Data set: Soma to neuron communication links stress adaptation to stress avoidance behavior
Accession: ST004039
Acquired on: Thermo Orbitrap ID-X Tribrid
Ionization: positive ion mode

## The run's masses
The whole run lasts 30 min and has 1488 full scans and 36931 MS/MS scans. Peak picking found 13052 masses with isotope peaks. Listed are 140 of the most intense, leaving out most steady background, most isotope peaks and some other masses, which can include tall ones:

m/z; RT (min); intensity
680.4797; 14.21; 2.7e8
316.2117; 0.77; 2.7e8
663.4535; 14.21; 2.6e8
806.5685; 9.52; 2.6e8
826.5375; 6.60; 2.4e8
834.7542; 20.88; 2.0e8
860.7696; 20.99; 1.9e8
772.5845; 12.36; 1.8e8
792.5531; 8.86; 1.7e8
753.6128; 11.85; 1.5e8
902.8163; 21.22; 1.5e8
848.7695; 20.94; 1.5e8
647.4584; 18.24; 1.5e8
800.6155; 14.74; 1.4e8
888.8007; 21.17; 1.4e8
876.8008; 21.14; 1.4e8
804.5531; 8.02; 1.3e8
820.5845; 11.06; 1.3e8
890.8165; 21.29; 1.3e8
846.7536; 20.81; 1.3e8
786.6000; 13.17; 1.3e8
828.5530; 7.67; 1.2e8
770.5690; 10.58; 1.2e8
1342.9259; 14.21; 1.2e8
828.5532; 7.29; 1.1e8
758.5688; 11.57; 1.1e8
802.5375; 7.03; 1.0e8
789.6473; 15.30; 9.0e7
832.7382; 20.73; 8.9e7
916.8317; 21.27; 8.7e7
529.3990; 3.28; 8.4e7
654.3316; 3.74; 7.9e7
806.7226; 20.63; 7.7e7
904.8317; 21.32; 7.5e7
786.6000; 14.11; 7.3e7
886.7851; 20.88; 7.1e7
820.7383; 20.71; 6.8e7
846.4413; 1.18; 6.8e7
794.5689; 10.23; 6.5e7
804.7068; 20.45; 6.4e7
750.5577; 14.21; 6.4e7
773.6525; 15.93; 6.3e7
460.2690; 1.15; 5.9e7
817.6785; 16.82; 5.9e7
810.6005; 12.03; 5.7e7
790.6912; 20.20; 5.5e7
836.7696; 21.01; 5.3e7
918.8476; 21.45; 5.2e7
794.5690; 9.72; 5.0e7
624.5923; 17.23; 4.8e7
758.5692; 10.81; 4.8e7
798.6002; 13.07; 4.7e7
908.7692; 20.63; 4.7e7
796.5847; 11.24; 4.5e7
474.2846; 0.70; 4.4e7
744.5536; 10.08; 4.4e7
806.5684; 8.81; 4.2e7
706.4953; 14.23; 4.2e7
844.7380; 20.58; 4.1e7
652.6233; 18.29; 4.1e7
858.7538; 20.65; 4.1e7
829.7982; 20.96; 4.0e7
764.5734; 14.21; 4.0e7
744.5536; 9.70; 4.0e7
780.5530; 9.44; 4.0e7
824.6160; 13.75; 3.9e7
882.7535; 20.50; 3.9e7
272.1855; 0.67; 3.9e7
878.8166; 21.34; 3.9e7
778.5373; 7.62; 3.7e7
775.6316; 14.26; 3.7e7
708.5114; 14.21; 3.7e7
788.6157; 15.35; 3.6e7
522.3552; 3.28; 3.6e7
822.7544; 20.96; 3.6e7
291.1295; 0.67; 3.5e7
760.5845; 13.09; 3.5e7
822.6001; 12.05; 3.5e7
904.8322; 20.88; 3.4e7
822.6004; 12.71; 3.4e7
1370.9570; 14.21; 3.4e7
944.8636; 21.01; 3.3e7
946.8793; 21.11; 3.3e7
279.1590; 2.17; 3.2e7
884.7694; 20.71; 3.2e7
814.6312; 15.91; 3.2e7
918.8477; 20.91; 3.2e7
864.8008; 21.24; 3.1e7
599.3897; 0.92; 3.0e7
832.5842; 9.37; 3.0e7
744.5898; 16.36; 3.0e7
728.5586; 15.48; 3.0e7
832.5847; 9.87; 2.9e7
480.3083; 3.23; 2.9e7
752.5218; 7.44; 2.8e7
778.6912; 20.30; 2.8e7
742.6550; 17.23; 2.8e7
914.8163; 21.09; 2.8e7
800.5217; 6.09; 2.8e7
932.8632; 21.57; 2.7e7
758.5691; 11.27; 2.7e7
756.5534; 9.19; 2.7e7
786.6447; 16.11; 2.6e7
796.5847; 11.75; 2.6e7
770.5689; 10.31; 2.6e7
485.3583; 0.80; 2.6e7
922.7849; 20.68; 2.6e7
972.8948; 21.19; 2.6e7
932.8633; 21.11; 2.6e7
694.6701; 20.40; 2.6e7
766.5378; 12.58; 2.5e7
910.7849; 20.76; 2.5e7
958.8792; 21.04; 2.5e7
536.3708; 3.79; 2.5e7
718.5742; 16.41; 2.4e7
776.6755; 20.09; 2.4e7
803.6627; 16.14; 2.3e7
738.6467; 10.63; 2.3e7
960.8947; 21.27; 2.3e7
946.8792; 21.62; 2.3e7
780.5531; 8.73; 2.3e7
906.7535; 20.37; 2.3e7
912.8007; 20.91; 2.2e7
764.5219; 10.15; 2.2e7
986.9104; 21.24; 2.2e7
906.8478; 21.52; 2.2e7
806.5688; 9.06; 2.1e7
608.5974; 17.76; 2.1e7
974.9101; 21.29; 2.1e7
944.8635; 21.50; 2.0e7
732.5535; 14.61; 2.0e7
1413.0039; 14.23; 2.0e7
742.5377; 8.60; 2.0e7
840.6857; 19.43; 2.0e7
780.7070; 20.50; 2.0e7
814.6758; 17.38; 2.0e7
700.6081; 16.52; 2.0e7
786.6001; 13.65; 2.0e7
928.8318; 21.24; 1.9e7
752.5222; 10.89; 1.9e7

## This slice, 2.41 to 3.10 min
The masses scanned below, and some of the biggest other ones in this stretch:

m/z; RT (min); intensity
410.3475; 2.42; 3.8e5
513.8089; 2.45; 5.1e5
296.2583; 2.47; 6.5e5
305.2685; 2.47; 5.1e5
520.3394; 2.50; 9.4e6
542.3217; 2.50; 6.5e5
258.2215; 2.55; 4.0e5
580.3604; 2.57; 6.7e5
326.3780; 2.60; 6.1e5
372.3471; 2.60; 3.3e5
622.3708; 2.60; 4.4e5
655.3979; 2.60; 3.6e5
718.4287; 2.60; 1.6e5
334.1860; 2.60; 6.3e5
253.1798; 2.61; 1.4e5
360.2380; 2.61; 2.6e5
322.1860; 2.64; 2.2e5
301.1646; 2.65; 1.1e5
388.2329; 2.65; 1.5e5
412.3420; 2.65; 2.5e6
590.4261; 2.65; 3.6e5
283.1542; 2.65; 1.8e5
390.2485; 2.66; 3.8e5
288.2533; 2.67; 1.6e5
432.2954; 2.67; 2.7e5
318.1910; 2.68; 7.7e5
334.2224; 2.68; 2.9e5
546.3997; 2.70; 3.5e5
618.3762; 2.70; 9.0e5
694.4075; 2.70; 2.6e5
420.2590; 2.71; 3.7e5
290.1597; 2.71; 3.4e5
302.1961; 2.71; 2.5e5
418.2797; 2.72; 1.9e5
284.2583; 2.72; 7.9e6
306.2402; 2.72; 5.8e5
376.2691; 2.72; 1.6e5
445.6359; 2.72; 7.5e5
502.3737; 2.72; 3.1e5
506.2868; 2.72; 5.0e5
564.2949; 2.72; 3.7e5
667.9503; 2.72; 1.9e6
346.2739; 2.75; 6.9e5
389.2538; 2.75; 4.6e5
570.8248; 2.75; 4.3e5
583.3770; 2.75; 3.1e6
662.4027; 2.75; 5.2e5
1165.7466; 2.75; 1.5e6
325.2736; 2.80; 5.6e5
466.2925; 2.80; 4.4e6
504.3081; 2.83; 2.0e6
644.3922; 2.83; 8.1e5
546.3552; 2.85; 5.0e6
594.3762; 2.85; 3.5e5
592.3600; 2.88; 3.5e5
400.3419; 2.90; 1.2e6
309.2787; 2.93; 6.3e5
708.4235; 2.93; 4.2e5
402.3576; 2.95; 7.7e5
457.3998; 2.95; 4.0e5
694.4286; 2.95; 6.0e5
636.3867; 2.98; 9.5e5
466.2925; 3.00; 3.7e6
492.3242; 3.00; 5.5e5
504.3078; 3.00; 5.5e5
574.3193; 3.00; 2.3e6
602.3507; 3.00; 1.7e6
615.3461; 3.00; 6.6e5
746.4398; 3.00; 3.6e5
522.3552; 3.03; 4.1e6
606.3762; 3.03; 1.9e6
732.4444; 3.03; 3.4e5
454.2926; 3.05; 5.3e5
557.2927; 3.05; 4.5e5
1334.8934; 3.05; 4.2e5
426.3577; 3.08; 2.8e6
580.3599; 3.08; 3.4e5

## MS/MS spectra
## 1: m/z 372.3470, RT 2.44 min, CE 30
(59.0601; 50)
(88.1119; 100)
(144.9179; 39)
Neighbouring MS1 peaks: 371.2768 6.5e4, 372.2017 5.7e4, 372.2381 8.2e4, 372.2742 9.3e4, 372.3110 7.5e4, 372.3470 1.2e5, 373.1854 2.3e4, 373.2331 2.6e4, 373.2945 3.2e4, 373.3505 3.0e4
The ion is C22H46NO3+. Estimated probability 0.90.

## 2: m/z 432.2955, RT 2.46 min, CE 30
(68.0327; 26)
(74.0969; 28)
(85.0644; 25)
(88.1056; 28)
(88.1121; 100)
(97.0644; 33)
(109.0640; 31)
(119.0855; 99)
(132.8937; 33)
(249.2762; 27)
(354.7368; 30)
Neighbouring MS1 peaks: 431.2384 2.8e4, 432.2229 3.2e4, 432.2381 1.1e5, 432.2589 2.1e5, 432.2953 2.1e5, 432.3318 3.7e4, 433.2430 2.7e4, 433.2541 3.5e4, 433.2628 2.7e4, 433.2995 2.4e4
Tentative composition C22H42NO7+. This scan alone may not settle the call. Estimated probability 0.71. The spectrum may be mixed.

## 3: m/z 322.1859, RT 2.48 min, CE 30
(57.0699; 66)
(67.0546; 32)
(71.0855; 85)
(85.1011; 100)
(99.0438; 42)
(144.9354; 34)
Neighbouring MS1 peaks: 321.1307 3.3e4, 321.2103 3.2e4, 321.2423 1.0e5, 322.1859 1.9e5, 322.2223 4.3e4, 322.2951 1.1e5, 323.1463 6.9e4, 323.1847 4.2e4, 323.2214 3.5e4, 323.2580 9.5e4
Tentative composition C14H28NO7+. This ion alone may not settle the call. Estimated probability 0.66.

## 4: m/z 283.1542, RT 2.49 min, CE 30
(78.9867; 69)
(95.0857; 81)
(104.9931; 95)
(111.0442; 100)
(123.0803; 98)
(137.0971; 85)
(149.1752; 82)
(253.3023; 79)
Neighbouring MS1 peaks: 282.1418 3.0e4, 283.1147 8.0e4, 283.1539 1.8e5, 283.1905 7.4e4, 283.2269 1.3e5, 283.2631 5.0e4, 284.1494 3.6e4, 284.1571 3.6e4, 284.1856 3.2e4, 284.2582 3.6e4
Mass differences fit C6H10O4 to 137.0971. Tentative composition C15H23O5+. This scan alone may not settle the call. The spectrum may be mixed.

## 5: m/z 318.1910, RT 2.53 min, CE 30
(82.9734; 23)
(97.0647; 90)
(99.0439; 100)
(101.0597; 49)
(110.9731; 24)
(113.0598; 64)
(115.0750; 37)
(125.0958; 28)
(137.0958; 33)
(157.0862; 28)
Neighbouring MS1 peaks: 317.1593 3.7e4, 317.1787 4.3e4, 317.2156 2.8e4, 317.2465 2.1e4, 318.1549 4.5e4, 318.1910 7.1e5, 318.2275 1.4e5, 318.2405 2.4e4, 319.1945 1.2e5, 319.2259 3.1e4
The ion is C15H28NO6+. Estimated probability 0.99.

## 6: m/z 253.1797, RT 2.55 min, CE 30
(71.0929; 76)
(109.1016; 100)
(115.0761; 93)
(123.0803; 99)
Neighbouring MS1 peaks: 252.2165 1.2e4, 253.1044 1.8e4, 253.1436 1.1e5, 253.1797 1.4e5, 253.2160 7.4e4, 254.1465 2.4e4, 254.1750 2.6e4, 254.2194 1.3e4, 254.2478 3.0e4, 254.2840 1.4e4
The ion is C15H25O3+. Estimated probability 0.97.

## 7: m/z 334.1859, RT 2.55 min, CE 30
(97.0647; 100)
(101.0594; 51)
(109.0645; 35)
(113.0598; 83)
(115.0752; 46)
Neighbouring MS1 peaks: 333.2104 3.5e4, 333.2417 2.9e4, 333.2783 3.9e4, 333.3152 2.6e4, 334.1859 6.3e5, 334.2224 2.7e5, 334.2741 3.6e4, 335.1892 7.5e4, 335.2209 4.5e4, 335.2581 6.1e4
The ion is C15H28NO7+. Estimated probability 0.94.

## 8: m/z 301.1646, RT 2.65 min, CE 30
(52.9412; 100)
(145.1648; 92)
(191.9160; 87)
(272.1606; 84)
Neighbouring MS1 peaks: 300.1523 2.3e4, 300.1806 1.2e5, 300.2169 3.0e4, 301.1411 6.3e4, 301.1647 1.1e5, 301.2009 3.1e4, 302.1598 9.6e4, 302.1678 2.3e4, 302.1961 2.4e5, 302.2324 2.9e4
Tentative composition C15H25O6+. This ion alone may not settle the call. Some main peaks are unassigned, so the spectrum may be mixed. The spectrum may be mixed.

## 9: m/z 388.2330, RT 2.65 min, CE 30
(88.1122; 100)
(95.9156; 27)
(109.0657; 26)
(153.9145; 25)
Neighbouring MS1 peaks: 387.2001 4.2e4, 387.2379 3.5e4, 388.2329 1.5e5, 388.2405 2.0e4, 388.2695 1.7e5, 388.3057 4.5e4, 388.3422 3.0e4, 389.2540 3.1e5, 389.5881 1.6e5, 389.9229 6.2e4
Tentative composition C19H34NO7+. This ion alone may not settle the call. Estimated probability 0.67. The spectrum may be mixed.

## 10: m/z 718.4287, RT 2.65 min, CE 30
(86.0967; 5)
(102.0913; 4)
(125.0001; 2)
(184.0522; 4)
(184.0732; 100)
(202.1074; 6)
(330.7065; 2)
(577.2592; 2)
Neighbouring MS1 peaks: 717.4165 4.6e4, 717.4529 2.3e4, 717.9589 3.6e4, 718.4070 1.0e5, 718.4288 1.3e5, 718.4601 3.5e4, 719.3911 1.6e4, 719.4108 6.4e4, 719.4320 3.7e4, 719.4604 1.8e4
Likely the lipid PC 28:4;O3 (C36H64NO11P, [M+H]+). Estimated probability 0.71. The spectrum may be mixed.

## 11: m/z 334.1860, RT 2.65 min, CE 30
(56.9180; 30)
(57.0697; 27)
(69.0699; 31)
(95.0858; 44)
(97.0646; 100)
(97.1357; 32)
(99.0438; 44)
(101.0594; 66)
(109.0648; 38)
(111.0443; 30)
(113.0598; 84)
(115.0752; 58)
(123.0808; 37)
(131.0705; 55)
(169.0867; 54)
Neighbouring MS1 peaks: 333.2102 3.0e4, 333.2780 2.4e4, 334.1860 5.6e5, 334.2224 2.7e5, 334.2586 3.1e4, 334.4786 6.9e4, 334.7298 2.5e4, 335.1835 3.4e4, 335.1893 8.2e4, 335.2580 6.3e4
The ion is C15H28NO7+. This scan alone may not settle the call. Estimated probability 0.92.

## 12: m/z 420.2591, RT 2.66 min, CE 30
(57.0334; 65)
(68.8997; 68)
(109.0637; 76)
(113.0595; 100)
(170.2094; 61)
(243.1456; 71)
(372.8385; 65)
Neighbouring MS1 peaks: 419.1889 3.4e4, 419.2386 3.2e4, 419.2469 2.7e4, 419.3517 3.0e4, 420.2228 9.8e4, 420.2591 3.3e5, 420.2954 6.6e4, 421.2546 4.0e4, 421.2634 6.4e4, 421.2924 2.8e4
Tentative composition C20H38NO8+. This scan alone may not settle the call. Estimated probability 0.71.

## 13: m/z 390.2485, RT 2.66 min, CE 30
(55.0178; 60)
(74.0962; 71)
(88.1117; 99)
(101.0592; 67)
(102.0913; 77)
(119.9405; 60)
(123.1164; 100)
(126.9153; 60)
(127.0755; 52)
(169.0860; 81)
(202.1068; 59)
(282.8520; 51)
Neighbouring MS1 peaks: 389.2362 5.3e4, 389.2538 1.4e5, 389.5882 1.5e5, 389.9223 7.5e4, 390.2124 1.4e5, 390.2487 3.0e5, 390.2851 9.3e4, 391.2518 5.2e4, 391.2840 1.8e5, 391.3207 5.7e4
Tentative composition C19H36NO7+. Estimated probability 0.65. The spectrum may be mixed.

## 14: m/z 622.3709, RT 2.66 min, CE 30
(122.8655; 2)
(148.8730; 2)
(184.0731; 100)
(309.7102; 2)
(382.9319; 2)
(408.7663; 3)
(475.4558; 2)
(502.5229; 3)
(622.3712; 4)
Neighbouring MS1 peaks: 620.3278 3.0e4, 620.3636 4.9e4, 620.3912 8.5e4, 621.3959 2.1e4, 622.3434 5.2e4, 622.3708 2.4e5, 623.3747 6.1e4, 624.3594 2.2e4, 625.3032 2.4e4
A weak lead: PC 22:2;O2, C30H56NO10P, [M+H]+. Estimated probability 0.57.

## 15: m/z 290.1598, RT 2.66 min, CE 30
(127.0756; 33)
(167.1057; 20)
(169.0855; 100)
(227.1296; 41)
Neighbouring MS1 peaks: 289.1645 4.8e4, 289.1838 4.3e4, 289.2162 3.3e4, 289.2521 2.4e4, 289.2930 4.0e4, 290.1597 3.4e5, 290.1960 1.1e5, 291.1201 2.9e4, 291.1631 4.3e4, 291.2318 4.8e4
Likely formula C13H20O6 ([M+NH4]+, ion C13H24NO6+). Estimated probability 0.85.

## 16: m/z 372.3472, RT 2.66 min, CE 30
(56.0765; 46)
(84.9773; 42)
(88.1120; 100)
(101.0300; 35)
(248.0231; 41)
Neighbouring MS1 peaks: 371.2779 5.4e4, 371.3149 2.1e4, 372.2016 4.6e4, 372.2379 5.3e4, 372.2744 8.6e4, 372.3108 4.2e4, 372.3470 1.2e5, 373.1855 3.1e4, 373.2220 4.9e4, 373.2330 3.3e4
Tentative composition C22H46NO3+. Some main peaks are unassigned, so the spectrum may be mixed. The spectrum may be mixed.

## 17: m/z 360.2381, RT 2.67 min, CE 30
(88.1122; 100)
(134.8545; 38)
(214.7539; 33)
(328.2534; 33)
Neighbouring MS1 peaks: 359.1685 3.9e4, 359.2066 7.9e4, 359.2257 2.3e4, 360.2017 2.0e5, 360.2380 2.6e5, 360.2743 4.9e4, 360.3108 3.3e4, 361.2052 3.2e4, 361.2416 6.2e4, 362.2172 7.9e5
The ion is C18H34NO6+. This scan alone may not settle the call. Some main peaks are unassigned, so the spectrum may be mixed. The spectrum may be mixed.

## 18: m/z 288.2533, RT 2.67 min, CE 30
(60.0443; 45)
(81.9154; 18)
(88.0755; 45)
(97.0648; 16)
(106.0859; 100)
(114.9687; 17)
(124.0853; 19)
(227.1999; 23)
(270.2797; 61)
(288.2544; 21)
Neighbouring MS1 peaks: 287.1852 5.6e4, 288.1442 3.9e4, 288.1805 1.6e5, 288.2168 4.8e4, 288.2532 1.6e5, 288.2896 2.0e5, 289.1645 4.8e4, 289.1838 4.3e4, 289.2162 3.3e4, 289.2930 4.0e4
[M+H]+ of C16H33NO3; probably Lauryl diethanolamide, CCCCCCCCCCCC(=O)N(CCO)CCO or a near isomer. Estimated probability 0.73. Class: Fatty Acyls. The spectrum may be mixed.

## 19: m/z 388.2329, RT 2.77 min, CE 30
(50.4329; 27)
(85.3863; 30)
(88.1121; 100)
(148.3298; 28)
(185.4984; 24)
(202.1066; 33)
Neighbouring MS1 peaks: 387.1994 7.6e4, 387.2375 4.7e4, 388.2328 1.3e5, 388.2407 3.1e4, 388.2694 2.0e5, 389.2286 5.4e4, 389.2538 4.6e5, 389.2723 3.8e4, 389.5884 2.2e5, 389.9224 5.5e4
Tentative composition C19H34NO7+. This ion alone may not settle the call. Estimated probability 0.82. The spectrum may be mixed.

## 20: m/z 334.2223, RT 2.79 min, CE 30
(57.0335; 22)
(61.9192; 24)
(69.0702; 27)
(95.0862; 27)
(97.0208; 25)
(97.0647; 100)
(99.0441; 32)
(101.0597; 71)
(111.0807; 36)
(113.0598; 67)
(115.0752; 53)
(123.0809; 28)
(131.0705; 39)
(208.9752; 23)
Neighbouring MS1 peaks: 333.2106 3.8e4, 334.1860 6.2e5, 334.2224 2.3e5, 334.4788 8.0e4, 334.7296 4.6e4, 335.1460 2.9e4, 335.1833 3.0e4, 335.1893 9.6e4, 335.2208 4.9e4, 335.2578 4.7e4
Likely formula C16H28O6 ([M+NH4]+, ion C16H32NO6+). Estimated probability 0.74. The spectrum may be mixed.

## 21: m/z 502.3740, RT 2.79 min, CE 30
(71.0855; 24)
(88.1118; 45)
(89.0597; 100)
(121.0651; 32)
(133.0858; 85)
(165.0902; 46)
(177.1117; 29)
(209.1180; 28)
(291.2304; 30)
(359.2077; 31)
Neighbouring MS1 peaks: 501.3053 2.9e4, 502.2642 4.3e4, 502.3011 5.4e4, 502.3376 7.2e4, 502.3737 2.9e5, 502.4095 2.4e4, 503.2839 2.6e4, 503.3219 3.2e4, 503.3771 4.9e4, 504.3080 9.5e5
The ion is C27H52NO7+. Estimated probability 1.00.

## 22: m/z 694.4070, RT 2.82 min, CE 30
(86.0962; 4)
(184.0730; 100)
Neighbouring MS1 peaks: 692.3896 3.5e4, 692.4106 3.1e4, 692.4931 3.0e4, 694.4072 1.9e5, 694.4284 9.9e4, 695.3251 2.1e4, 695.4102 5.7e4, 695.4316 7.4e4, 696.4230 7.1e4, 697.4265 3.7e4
Tentative formulas, best first: C37H61NO9P+, score 0.76. The first would be C37H60NO9P as [M+H]+.

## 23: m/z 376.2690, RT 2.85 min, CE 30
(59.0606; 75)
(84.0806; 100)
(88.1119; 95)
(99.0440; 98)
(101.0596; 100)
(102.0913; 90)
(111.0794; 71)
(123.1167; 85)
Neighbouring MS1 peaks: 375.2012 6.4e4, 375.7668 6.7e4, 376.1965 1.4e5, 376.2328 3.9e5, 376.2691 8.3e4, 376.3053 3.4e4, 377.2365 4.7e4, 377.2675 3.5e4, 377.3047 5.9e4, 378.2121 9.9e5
Tentative composition C19H38NO6+. This scan alone may not settle the call. Estimated probability 0.79. The spectrum may be mixed.

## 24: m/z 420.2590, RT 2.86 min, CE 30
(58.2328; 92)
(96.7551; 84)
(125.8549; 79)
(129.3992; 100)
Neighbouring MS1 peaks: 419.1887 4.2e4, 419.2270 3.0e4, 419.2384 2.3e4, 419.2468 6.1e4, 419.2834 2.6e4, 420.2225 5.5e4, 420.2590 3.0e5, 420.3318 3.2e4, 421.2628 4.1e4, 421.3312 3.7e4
Tentative composition C20H38NO8+. This scan alone may not settle the call. Some main peaks are unassigned, so the spectrum may be mixed.

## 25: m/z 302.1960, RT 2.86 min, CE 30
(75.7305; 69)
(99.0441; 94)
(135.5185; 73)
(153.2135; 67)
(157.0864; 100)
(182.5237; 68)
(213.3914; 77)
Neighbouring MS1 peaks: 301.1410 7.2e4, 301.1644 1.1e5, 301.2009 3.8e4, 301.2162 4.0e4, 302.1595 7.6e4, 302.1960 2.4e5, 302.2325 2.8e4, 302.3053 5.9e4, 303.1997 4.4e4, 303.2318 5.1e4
Tentative composition C15H28NO5+. Some main peaks are unassigned, so the spectrum may be mixed.

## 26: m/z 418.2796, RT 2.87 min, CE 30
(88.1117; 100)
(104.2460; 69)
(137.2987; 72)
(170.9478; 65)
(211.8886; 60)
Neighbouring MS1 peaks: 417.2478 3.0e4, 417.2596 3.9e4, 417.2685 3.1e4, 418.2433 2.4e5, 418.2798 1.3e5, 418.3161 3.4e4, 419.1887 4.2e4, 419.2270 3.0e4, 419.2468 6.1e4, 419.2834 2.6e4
Tentative composition C21H40NO7+. This scan alone may not settle the call. Some main peaks are unassigned, so the spectrum may be mixed. The spectrum may be mixed.

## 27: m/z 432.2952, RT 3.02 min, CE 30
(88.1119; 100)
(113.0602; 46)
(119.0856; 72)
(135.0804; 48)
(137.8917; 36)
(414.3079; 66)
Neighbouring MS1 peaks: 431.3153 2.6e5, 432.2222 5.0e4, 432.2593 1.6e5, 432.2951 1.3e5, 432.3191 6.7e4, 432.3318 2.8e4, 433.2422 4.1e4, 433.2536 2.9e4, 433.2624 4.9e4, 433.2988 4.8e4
Tentative composition C22H42NO7+. This scan alone may not settle the call. Estimated probability 0.71. The spectrum may be mixed.

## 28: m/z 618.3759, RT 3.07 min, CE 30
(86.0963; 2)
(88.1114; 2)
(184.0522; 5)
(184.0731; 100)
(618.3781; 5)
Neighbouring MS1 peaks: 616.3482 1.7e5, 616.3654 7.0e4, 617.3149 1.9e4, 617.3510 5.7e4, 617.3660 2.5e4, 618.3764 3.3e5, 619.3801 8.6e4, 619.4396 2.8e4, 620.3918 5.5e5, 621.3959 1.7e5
Tentative composition C31H57NO9P+. Estimated probability 0.63. Class: Glycerophospholipids.

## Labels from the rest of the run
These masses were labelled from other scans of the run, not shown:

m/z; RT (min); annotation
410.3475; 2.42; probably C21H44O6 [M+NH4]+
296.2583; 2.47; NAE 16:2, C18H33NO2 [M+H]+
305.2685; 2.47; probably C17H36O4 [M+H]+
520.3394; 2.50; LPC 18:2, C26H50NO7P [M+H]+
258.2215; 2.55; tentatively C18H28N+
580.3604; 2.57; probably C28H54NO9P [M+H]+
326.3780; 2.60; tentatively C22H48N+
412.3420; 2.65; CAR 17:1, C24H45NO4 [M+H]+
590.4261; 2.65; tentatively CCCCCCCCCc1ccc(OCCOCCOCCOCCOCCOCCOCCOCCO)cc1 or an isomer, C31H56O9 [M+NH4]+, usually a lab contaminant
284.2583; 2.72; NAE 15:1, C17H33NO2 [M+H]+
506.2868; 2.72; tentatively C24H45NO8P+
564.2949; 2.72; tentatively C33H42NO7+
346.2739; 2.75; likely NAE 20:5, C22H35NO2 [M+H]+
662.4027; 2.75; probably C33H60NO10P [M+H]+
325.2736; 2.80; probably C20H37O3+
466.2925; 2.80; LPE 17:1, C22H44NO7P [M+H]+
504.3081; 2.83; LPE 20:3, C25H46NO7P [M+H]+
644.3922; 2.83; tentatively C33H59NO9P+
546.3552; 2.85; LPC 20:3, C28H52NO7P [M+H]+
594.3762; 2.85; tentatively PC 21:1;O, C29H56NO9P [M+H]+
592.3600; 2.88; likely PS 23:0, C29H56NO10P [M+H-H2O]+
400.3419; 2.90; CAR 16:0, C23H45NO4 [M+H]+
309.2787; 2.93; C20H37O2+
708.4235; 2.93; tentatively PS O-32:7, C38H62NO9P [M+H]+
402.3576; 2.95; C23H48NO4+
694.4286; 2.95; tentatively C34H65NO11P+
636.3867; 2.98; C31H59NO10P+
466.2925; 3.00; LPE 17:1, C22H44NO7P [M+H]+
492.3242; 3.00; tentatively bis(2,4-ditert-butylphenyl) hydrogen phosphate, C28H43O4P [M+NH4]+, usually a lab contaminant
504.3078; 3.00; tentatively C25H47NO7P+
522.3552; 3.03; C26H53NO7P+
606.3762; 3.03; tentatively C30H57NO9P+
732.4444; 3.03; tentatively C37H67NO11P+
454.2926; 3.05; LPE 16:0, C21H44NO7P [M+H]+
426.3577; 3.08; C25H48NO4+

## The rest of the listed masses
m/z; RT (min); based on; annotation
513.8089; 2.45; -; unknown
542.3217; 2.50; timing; probably [M+Na]+ of the molecule that gives 520.3394 (LPC 18:2)
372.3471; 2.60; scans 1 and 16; C22H46NO3+
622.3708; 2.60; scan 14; tentatively PC 22:2;O2, C30H56NO10P [M+H]+
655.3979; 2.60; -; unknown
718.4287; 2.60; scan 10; likely PC 28:4;O3, C36H64NO11P [M+H]+ (the spectrum may be mixed)
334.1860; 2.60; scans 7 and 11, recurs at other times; C15H28NO7+ (perhaps background, or a peak's tail)
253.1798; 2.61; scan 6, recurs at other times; C15H25O3+ (perhaps background, or a peak's tail)
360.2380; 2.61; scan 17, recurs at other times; probably C18H34NO6+ (the spectrum may be mixed) (perhaps background, or a peak's tail)
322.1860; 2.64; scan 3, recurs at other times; tentatively C14H28NO7+ (perhaps background, or a peak's tail)
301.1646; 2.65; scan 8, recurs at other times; tentatively C15H25O6+ (the spectrum may be mixed) (perhaps background, or a peak's tail)
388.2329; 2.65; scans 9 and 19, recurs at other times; tentatively C19H34NO7+ (the spectrum may be mixed) (perhaps background, or a peak's tail)
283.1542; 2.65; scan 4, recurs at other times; tentatively C15H23O5+ (the spectrum may be mixed) (perhaps background, or a peak's tail)
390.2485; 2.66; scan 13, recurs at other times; tentatively C19H36NO7+ (the spectrum may be mixed) (perhaps background, or a peak's tail)
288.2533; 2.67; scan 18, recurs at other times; likely Lauryl diethanolamide or an isomer, C16H33NO3 [M+H]+ (the spectrum may be mixed), usually a lab contaminant (perhaps background, or a peak's tail)
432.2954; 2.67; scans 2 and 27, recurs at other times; tentatively C22H42NO7+ (the spectrum may be mixed) (perhaps background, or a peak's tail)
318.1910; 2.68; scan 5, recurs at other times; C15H28NO6+ (perhaps background, or a peak's tail)
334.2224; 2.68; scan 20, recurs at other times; probably C16H28O6 [M+NH4]+ (the spectrum may be mixed) (perhaps background, or a peak's tail)
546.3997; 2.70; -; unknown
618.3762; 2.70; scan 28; tentatively C31H57NO9P+
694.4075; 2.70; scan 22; unknown
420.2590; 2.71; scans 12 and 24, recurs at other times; tentatively C20H38NO8+ (perhaps background, or a peak's tail)
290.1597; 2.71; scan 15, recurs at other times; probably C13H20O6 [M+NH4]+ (perhaps background, or a peak's tail)
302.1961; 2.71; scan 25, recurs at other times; tentatively C15H28NO5+ (the spectrum may be mixed) (perhaps background, or a peak's tail)
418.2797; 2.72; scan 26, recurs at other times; tentatively C21H40NO7+ (the spectrum may be mixed) (perhaps background, or a peak's tail)
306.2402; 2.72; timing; probably [M+Na]+ of the molecule that gives 284.2583 (NAE 15:1)
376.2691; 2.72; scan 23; tentatively C19H38NO6+ (the spectrum may be mixed)
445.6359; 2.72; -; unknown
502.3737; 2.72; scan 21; C27H52NO7+
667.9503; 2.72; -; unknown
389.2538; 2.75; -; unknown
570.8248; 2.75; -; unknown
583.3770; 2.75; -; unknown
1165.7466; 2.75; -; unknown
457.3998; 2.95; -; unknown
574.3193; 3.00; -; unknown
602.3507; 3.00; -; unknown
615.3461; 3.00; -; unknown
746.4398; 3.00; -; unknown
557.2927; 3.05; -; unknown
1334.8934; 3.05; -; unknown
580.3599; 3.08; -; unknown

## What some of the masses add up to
- At 2.50 min, 2 masses probably come from one molecule, LPC 18:2 (C26H50NO7P): 520.3394 [M+H]+ and 542.3217 [M+Na]+.
- At 2.72 min, 2 masses probably come from one molecule, NAE 15:1 (C17H33NO2): 284.2583 [M+H]+ and 306.2402 [M+Na]+.